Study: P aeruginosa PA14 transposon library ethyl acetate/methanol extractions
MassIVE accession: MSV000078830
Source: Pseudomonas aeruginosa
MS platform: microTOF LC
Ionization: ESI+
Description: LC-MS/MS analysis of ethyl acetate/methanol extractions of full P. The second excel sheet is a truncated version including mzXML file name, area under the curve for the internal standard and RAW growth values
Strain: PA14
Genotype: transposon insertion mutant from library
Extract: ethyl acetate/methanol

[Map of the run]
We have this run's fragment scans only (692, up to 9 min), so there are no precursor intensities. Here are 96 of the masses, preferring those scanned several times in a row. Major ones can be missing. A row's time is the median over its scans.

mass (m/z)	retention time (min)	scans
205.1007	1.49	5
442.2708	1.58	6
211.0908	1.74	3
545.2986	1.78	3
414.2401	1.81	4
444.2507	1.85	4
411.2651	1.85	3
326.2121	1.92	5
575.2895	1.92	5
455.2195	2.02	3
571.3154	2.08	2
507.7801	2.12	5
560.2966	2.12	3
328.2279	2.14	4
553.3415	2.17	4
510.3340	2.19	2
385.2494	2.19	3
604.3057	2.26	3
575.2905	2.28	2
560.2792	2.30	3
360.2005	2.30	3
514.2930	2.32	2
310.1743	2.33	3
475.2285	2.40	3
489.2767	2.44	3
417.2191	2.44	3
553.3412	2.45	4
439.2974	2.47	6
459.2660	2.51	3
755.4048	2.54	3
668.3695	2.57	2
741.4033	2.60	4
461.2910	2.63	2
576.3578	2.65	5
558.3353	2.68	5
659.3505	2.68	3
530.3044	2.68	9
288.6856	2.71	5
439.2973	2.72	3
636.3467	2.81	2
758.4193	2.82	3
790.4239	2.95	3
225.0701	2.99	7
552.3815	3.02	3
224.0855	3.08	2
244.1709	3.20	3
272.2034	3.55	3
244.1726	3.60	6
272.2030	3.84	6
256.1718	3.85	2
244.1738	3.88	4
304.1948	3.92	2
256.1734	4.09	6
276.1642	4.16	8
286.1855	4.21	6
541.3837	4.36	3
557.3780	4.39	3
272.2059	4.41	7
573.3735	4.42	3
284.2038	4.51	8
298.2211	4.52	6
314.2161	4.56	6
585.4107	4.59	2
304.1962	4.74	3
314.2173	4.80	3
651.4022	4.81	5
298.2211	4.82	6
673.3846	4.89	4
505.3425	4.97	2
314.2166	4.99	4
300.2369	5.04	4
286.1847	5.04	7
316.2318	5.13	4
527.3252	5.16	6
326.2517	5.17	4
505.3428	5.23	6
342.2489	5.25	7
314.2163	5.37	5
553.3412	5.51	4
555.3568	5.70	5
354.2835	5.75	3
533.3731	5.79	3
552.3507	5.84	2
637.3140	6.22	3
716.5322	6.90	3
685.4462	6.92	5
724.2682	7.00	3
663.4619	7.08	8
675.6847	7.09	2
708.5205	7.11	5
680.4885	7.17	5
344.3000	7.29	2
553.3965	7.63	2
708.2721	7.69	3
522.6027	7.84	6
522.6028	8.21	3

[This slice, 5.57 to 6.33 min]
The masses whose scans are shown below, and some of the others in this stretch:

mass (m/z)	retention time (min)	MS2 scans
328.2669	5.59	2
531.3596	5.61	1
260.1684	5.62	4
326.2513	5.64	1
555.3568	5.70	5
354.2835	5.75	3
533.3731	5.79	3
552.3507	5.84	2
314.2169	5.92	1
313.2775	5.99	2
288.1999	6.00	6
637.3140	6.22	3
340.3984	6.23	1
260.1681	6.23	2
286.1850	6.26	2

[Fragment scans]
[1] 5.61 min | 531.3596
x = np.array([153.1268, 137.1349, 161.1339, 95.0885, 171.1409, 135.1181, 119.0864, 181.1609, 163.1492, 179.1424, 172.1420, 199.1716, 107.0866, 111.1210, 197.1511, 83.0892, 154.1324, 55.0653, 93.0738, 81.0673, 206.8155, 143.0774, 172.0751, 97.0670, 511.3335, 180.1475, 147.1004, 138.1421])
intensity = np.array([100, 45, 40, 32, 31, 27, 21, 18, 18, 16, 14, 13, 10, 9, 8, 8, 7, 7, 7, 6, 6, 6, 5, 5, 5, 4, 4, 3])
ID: Tentative composition C28H51O9+. This scan alone may not settle the call.
Assigned peaks:
- 107.0866 = C8H11+
- 119.0864 = C9H11+
- 135.1181 = C10H15+
- 153.1268 = C10H17O+
- 161.1339 = C12H17+
- 163.1492 = C12H19+
- 179.1424 = C12H19O+
- 199.1716 = C12H23O2+
Candidates for C28H50O9 [M+H]+, with the chance of each:
- 0.15 CCCCC=CCCCC(CC(=O)OC(CCCCCCC)CC(=O)O)OC1OC(C)C(O)C(O)C1O
- 0.14 CCCCCCC=CCC(CC(=O)OC(CCCCCCC)CC(=O)O)OC1OC(C)C(O)C(O)C1O
- 0.71 other

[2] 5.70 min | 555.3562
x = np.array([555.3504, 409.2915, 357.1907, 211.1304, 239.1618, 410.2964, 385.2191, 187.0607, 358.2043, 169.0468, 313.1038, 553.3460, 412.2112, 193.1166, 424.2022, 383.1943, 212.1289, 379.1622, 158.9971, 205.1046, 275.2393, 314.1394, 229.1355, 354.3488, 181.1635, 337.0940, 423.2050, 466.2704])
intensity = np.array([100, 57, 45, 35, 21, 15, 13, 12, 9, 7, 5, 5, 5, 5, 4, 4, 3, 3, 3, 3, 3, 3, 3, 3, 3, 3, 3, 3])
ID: [M+Na]+ of C28H52O9; a weak lead is CCCCCCCCCC(CC(=O)O)OC(=O)CC(CCCCCCC)OC1OC(C)C(O)C(O)C1O or something close to it. Likely class: Fatty Acyls.
Assigned peaks:
- 169.0468 = C6H10NaO4+
- 187.0607 = C8H11O5+
- 205.1046 = C9H17O5+
- 275.2393 = C19H31O+
- 409.2915 = C22H42NaO5+ loss of C6H10O4
Candidates for C28H52O9 [M+Na]+, with the chance of each:
- 0.40 CCCCCCCCCC(CC(=O)O)OC(=O)CC(CCCCCCC)OC1OC(C)C(O)C(O)C1O
- 0.15 CCCCCCCCCC(CC(=O)OC(CCCCCCC)CC(=O)O)OC1OC(C)C(O)C(O)C1O
- 0.45 other

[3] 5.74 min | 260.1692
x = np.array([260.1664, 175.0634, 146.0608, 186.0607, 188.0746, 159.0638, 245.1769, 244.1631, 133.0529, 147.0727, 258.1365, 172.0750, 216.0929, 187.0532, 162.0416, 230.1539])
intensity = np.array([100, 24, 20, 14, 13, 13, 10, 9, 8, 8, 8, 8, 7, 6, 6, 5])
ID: Likely calcium adduct ion: CaC15H26N+. This scan alone may not settle the call.

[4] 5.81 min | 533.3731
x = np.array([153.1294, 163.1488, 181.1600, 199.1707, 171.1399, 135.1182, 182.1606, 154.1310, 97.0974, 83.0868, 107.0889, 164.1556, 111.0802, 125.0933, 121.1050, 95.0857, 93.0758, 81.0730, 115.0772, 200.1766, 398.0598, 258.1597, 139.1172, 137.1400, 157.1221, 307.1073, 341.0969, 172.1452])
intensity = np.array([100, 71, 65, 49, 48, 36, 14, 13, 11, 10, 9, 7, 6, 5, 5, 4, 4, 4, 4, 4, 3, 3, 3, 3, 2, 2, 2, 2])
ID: Elutes with scan 2, and together they fit one molecule, C28H52O9, as [M+Na]+ there and [M+H]+ here. That would make the ion C28H53O9+.
Assigned peaks:
- 83.0868 = C6H11+
- 95.0857 = C7H11+
- 111.0802 = C7H11O+
- 135.1182 = C10H15+
- 163.1488 = C12H19+
- 171.1399 = C10H19O2+
- 181.1600 = C12H21O+
- 199.1707 = C12H23O2+

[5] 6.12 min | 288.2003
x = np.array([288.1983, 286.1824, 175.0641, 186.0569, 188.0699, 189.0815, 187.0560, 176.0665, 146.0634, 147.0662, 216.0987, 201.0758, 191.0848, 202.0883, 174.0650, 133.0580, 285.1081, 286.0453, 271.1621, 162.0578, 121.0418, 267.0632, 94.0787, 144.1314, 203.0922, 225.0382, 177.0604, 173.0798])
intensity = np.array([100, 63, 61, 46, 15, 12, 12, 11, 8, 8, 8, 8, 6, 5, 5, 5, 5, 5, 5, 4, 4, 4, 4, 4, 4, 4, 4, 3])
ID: Likely calcium adduct ion: CaC17H30N+.

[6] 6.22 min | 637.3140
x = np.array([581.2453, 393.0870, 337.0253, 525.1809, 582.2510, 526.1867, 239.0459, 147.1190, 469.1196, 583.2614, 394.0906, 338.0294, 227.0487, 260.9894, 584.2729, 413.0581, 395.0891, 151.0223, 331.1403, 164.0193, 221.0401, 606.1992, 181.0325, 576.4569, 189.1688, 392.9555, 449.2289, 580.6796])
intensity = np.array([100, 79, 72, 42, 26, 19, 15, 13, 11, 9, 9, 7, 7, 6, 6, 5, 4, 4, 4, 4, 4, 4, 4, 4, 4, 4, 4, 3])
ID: Tentative composition C33H51O8P2+.
Assigned peaks:
- 393.0870 = C15H23O8P2+
- 413.0581 = C17H19O8P2+
- 469.1196 = C21H27O8P2+ loss of C12H24
- 525.1809 = C25H35O8P2+ loss of C8H16
- 581.2453 = C29H43O8P2+ loss of C4H8
- 583.2614 = C29H45O8P2+ loss of C4H6
Candidates for C33H50O8P2 [M+H]+, with the chance of each:
- 0.47 CC(C)(C)c1ccc(OP2(=O)OCC3(CO2)COP(=O)(Oc2ccc(C(C)(C)C)cc2C(C)(C)C)OC3)c(C(C)(C)C)c1
- 0.53 other

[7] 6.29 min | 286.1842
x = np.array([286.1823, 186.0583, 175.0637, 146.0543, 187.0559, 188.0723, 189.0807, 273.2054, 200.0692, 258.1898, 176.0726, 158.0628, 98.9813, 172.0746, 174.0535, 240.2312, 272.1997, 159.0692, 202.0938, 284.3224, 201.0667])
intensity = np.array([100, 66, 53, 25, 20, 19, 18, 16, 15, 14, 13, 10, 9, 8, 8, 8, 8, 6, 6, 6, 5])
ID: Tentative composition C18H24NO2+. This scan alone may not settle the call.

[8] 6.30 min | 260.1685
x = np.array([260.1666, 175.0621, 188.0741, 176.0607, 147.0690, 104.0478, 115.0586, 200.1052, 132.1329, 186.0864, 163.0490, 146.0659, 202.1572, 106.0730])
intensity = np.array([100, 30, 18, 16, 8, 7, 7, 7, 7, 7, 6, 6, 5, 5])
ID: Likely calcium adduct ion: CaC15H26N+. This scan alone may not settle the call.

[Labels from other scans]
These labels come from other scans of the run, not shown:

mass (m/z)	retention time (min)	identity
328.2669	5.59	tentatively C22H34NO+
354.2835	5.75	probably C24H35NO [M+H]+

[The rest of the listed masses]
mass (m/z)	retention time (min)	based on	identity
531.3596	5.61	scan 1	tentatively C28H51O9+
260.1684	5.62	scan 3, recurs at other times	probably a calcium adduct ion (perhaps background, or a peak's tail)
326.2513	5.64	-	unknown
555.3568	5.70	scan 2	tentatively CCCCCCCCCC(CC(=O)O)OC(=O)CC(CCCCCCC)OC1OC(C)C(O)C(O)C1O or an isomer, C28H52O9 [M+Na]+
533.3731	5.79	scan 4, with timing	probably [M+H]+ of the molecule that gives 555.3568 (C28H52O9)
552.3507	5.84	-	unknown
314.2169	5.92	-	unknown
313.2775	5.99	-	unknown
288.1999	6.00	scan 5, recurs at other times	probably a calcium adduct ion (perhaps background, or a peak's tail)
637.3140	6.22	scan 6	tentatively C33H51O8P2+
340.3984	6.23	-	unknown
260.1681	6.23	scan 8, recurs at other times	probably a calcium adduct ion (perhaps background, or a peak's tail)
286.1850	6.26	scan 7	tentatively C18H24NO2+

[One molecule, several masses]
- At 5.70 min, 2 masses probably come from one molecule, tentatively CCCCCCCCCC(CC(=O)O)OC(=O)CC(CCCCCCC)OC1OC(C)C(O)C(O)C1O or an isomer (C28H52O9): 555.3568 [M+Na]+ and 533.3731 [M+H]+.